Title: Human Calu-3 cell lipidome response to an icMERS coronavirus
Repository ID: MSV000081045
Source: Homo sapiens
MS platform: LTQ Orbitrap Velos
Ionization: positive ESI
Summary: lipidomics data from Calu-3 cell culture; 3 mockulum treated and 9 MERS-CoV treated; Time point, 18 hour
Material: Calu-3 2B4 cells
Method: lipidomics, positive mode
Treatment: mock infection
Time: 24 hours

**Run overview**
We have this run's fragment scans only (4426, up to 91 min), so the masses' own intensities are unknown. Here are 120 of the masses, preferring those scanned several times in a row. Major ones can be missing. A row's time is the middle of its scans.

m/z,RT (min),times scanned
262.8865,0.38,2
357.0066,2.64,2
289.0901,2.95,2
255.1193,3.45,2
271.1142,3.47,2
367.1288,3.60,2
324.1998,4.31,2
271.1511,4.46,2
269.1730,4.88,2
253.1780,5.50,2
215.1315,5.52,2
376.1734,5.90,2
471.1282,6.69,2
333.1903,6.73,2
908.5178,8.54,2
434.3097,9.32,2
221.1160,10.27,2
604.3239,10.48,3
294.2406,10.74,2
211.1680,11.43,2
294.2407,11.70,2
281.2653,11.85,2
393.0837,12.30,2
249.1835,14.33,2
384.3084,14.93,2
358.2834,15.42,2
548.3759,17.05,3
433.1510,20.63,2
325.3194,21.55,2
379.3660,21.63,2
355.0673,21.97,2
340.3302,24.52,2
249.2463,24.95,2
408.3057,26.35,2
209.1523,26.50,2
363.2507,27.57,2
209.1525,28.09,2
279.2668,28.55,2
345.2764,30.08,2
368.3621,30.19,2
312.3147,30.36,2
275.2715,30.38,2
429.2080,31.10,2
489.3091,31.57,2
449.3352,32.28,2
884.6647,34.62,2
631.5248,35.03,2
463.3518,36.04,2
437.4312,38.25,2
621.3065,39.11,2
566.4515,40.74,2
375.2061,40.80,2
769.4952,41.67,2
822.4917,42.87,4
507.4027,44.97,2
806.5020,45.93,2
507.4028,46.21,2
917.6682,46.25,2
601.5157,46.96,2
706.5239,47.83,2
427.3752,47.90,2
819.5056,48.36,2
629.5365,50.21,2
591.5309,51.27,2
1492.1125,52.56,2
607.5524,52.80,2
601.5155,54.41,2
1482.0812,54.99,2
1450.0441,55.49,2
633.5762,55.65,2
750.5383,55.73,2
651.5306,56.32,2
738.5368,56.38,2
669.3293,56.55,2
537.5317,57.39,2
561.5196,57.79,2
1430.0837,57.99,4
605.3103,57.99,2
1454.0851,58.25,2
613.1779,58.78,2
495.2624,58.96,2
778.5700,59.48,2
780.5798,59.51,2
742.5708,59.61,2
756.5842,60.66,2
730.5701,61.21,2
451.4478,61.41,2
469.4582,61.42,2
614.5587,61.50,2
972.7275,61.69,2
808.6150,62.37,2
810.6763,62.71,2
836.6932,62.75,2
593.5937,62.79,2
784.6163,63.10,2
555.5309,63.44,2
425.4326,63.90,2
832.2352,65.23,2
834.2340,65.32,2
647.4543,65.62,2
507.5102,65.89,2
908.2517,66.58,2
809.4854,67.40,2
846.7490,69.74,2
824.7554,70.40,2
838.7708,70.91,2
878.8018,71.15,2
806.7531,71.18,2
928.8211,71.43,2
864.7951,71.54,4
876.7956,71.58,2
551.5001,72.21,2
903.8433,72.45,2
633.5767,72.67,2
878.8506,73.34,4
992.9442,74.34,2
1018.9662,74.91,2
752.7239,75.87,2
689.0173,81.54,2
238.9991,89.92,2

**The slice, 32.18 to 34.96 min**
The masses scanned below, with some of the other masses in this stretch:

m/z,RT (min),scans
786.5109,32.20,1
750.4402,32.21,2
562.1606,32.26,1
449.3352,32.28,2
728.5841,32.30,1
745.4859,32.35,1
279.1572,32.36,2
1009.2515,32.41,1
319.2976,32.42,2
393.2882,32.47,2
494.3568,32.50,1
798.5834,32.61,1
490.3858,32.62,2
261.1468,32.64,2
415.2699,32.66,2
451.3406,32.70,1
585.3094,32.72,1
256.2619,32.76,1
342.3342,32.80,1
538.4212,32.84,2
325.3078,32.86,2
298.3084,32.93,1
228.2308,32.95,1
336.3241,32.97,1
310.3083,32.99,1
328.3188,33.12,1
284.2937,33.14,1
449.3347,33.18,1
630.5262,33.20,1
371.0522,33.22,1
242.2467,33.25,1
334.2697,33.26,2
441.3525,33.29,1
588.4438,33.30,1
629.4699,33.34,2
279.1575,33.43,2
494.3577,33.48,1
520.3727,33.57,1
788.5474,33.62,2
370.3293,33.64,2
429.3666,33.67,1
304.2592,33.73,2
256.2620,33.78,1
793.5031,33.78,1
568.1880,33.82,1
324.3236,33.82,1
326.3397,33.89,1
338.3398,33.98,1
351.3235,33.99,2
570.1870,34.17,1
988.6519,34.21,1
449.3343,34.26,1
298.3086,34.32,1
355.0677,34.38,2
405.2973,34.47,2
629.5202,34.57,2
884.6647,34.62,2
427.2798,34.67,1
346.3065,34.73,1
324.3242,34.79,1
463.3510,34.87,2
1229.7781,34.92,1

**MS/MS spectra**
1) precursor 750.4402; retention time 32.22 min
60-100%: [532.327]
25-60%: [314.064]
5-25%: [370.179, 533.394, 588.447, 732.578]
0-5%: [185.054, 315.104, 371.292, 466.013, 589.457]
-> Ion C44H61N3NaO6+, likely [M+Na]+ of C44H61N3O6; structure open. A better scan would help confirm this.
Peak formulas, by exact mass:
370.179 C25H24NO2+
532.327 C34H43N3NaO+
Possible structures for C44H61N3O6 [M+Na]+ (probability):
0.17 CC(C)(C)c1cc(Cn2c(=O)n(Cc3cc(C(C)(C)C)c(O)c(C(C)(C)C)c3)c(=O)n(Cc3cc(C(C)(C)C)c(O)c(C(C)(C)C)c3)c2=O)ccc1O
0.83 something else

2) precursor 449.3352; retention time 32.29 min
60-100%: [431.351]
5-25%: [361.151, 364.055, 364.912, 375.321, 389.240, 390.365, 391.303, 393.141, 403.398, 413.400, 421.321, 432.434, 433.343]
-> Ion formula probably C26H45N2O4+. A better scan would help confirm this. Much of the strong signal is not assigned to this ion.

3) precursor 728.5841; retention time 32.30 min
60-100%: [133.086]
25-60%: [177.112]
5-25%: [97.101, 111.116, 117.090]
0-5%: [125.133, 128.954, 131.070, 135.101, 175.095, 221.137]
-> [M+NH4]+ of C38H78O11; a weak lead is CCCCCCCCCCCCCCCCCCOCCOCCOCCOCCOCCOCCOCCOCCOCCOCCO or something close to it. Likely class: Organooxygen compounds.
Peak formulas, by exact mass:
97.101 C7H13+
111.116 C8H15+
117.090 C6H13O2+
131.070 C6H11O3+

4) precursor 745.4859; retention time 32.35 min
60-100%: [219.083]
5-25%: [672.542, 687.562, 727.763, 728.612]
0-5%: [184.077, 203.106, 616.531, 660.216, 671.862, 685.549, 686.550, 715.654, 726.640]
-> Ion formula probably C44H65N4O6+. This ion alone may not settle the call.
Peak formulas, by exact mass:
203.106 C13H15O2+

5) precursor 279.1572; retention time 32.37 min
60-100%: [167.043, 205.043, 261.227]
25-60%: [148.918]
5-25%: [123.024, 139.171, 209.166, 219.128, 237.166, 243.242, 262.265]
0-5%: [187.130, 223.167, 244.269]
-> Composition C16H23O4+; not identified further. A better scan would help confirm this. Much of the strong signal is not assigned to this ion.

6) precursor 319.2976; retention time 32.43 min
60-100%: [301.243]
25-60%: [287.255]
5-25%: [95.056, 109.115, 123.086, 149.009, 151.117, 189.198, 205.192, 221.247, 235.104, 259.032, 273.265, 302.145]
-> Composition C22H39O+; not identified further. A better scan would help confirm this. Much of the strong signal is not assigned to this ion.

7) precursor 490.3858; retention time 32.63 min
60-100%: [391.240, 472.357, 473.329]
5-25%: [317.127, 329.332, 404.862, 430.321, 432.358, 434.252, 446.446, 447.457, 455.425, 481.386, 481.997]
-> Ion formula probably C30H52NO4+.

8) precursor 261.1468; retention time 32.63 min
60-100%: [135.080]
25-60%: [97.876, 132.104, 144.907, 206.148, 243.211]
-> Ion formula probably C16H21O3+.

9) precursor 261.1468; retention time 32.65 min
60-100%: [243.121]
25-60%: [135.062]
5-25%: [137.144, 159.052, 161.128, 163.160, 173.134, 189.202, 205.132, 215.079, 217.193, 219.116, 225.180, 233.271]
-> Ion formula probably C16H21O3+. A better scan would help confirm this. Much of the strong signal is not assigned to this ion.

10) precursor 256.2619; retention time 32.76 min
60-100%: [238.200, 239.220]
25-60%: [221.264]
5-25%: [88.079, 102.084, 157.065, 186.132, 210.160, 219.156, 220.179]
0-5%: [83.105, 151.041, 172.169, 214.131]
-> Composition C16H34NO+; not identified further. A better scan would help confirm this. Much of the strong signal is not assigned to this ion.

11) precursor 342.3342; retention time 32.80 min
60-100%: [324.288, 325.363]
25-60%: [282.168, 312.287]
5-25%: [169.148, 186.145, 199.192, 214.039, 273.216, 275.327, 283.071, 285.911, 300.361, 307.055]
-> Ion formula probably C21H44NO2+. A better scan would help confirm this. Much of the strong signal is not assigned to this ion.

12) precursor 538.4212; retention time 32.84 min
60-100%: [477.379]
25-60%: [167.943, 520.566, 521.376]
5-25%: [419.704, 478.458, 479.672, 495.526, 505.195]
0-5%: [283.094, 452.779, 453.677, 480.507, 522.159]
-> Ion formula probably C28H61NO6P+. A better scan would help confirm this.

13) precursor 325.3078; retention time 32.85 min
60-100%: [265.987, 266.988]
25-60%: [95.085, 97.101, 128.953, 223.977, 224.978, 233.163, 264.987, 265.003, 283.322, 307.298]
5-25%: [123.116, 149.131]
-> Composition C21H41O2+; not identified further. A better scan would help confirm this.

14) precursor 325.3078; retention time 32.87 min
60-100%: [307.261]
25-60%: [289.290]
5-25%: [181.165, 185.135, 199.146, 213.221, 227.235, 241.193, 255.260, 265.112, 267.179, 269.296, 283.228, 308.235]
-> Ion formula probably C21H41O2+. A better scan would help confirm this. Much of the strong signal is not assigned to this ion.

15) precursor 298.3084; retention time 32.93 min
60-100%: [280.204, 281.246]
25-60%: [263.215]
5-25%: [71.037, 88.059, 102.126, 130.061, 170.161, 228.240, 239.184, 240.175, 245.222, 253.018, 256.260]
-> Ion formula probably C19H40NO+.

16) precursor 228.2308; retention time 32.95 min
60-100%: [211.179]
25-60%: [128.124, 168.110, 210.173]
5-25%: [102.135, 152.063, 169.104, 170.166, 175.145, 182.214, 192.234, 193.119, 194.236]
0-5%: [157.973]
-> Ion formula probably C14H30NO+. A better scan would help confirm this. Much of the strong signal is not assigned to this ion.

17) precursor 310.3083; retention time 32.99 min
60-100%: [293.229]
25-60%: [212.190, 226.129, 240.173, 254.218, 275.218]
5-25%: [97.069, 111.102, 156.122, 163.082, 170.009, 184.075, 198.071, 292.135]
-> Ion formula probably C20H40NO+. Much of the strong signal is not assigned to this ion.

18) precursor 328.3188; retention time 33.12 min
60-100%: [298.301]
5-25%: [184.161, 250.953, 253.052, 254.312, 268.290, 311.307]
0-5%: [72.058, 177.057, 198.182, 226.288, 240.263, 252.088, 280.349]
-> Ion formula probably C20H42NO2+. Much of the strong signal is not assigned to this ion.

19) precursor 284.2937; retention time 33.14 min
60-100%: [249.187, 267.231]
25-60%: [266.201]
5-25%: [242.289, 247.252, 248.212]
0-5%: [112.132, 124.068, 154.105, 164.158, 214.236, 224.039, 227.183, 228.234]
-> Ion formula probably C18H38NO+. A better scan would help confirm this. Much of the strong signal is not assigned to this ion.

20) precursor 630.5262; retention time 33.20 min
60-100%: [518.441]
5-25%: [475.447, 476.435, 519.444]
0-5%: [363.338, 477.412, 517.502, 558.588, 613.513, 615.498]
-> Likely inorganic or metal-containing ion. A better scan would help confirm this.

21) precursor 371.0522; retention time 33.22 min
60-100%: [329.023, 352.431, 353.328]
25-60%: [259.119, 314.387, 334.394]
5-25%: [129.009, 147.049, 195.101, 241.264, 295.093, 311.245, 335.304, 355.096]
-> Likely metal adduct ion. A better scan would help confirm this.

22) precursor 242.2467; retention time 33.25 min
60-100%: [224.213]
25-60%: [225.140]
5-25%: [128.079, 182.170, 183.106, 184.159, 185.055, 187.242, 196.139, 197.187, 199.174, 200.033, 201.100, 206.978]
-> Ion formula probably C15H32NO+. Much of the strong signal is not assigned to this ion.

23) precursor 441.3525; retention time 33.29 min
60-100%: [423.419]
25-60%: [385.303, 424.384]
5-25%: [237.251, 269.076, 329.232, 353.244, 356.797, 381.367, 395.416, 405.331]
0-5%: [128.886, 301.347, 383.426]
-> Ion formula probably C24H50NaO5+. This ion alone may not settle the call.

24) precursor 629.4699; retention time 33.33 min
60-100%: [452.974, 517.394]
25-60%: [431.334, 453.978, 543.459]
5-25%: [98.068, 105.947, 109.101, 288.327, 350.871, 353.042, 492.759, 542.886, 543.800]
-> Composition C34H65N2O8+; not identified further. This ion alone may not settle the call.

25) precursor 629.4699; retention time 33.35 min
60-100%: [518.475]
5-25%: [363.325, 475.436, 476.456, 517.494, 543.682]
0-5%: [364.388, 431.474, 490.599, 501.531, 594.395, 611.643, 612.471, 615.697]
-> Ion formula probably C34H65N2O8+. This ion alone may not settle the call.

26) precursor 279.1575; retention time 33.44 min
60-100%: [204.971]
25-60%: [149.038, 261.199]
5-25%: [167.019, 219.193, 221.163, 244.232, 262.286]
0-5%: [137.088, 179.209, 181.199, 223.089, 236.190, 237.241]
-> Ion formula probably C16H23O4+. A better scan would help confirm this. Much of the strong signal is not assigned to this ion.

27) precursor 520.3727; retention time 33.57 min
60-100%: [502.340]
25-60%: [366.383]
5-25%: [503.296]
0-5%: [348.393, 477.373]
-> Composition C27H55NO6P+; not identified further. Likely class: Glycerophospholipids. A better scan would help confirm this.

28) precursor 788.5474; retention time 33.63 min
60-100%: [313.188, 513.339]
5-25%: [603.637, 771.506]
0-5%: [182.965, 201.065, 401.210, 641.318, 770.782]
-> Ion formula probably C42H78NO12+. A better scan would help confirm this.
Peak formulas, by exact mass:
313.188 C16H27NO5+•
401.210 C27H29O3+
513.339 C28H49O8+

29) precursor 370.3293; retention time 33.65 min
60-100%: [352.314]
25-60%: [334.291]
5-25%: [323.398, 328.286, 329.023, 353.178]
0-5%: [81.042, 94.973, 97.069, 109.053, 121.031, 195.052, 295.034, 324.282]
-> Ion formula probably C22H44NO3+.

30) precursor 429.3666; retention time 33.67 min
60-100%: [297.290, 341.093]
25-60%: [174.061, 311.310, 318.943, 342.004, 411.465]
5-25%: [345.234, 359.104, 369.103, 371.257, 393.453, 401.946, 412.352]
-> Likely siloxane background ion. A better scan would help confirm this.

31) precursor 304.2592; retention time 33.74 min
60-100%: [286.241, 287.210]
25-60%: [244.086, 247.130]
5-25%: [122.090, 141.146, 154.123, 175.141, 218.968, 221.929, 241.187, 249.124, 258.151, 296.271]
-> Composition C18H35NNaO+; not identified further. This ion alone may not settle the call. Much of the strong signal is not assigned to this ion.

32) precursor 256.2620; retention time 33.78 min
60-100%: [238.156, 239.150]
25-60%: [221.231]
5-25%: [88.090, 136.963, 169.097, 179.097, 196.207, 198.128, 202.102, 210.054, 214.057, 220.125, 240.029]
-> Ion formula probably C16H34NO+. Much of the strong signal is not assigned to this ion.

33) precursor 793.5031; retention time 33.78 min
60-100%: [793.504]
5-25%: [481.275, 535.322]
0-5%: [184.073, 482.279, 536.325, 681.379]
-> Ion C42H74NaO12+, likely [M+Na]+ of C42H74O12; structure open.
Peak formulas, by exact mass:
481.275 C24H42NaO8+
535.322 C28H48NaO8+
681.379 C34H58NaO12+ (C8H16 lost)
793.504 C42H74NaO12+ precursor
Possible structures for C42H74O12 [M+Na]+ (probability):
0.10 CCCCC(CC)COC(=O)CCCCC(=O)OCC(C)COC(=O)CCCCC(=O)OCC(C)COC(=O)CCCCC(=O)OCC(CC)CCCC (in silico)
0.90 something else

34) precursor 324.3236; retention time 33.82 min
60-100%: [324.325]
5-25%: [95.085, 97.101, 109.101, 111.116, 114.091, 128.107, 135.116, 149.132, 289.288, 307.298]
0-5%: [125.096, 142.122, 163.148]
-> Ion C21H42NO+, likely [M+H]+ of C21H41NO; structure open. Likely class: Fatty Acyls.
Peak formulas, by exact mass:
95.085 C7H11+
97.101 C7H13+
109.101 C8H13+
111.116 C8H15+
114.091 C6H12NO+
125.096 C8H13O+ (C13H29N lost)
128.107 C7H14NO+ (C14H28 lost)
135.116 C10H15+
142.122 C8H16NO+ (C13H26 lost)
149.132 C11H17+
163.148 C12H19+
289.288 C21H37+ (H2O + NH3 lost)
307.298 C21H39O+ (NH3 lost)
324.325 C21H42NO+ precursor

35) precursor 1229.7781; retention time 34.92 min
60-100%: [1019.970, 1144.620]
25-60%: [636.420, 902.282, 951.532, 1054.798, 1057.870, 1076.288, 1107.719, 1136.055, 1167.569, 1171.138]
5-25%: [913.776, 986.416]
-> Ion formula probably C65H109N6O16+. This ion alone may not settle the call. Much of the strong signal is not assigned to this ion.

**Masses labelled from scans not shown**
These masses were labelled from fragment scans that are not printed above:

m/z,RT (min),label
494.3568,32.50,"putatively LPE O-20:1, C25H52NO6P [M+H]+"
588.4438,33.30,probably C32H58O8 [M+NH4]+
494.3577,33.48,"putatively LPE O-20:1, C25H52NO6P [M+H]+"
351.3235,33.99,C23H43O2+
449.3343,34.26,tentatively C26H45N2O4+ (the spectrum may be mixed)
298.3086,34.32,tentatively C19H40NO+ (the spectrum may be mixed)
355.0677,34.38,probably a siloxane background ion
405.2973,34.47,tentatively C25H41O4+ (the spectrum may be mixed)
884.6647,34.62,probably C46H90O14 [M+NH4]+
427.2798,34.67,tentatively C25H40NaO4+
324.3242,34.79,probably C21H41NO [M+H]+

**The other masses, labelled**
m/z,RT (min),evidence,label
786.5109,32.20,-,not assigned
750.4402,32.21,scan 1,probably C44H61N3O6 [M+Na]+
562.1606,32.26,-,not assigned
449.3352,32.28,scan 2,tentatively C26H45N2O4+ (the spectrum may be mixed)
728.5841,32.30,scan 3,"tentatively CCCCCCCCCCCCCCCCCCOCCOCCOCCOCCOCCOCCOCCOCCOCCOCCO or an isomer, C38H78O11 [M+NH4]+, usually a lab contaminant"
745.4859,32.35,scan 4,tentatively C44H65N4O6+
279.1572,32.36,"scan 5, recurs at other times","probably C16H23O4+ (the spectrum may be mixed) (perhaps background, or a peak's tail)"
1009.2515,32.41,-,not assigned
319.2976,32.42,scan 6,probably C22H39O+ (the spectrum may be mixed)
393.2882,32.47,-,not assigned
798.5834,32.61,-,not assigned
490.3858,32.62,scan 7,tentatively C30H52NO4+
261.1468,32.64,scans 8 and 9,tentatively C16H21O3+
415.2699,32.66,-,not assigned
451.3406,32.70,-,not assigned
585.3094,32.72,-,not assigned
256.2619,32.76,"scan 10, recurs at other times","probably C16H34NO+ (the spectrum may be mixed) (perhaps background, or a peak's tail)"
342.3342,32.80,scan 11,tentatively C21H44NO2+ (the spectrum may be mixed)
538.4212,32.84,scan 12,tentatively C28H61NO6P+
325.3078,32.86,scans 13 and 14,probably C21H41O2+
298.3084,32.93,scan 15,tentatively C19H40NO+
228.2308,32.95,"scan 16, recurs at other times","tentatively C14H30NO+ (the spectrum may be mixed) (perhaps background, or a peak's tail)"
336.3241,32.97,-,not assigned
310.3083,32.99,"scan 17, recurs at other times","tentatively C20H40NO+ (the spectrum may be mixed) (perhaps background, or a peak's tail)"
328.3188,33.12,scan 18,tentatively C20H42NO2+ (the spectrum may be mixed)
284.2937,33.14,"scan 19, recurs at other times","tentatively C18H38NO+ (the spectrum may be mixed) (perhaps background, or a peak's tail)"
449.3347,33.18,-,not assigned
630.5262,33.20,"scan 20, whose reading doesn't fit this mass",not assigned
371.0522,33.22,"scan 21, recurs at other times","probably a metal adduct ion (perhaps background, or a peak's tail)"
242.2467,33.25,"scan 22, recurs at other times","tentatively C15H32NO+ (the spectrum may be mixed) (perhaps background, or a peak's tail)"
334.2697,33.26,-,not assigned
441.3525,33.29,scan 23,tentatively C24H50NaO5+
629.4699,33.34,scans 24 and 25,probably C34H65N2O8+
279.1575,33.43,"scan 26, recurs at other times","tentatively C16H23O4+ (the spectrum may be mixed) (perhaps background, or a peak's tail)"
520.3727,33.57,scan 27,probably C27H55NO6P+
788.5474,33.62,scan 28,tentatively C42H78NO12+
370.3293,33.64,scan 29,tentatively C22H44NO3+
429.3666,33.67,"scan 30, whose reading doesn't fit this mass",not assigned
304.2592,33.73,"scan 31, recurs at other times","probably C18H35NNaO+ (the spectrum may be mixed) (perhaps background, or a peak's tail)"
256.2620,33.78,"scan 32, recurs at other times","tentatively C16H34NO+ (the spectrum may be mixed) (perhaps background, or a peak's tail)"
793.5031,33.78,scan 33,probably C42H74O12 [M+Na]+
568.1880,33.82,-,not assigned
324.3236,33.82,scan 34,probably C21H41NO [M+H]+
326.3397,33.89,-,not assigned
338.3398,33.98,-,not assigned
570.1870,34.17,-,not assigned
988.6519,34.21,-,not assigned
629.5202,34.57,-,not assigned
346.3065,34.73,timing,probably [M+Na]+ of the molecule that gives 324.3242 (C21H41NO)
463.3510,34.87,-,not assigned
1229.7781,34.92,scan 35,tentatively C65H109N6O16+ (the spectrum may be mixed)

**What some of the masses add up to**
- At 34.79 min, 2 masses probably come from one molecule, C21H41NO: 324.3242 [M+H]+ and 346.3065 [M+Na]+.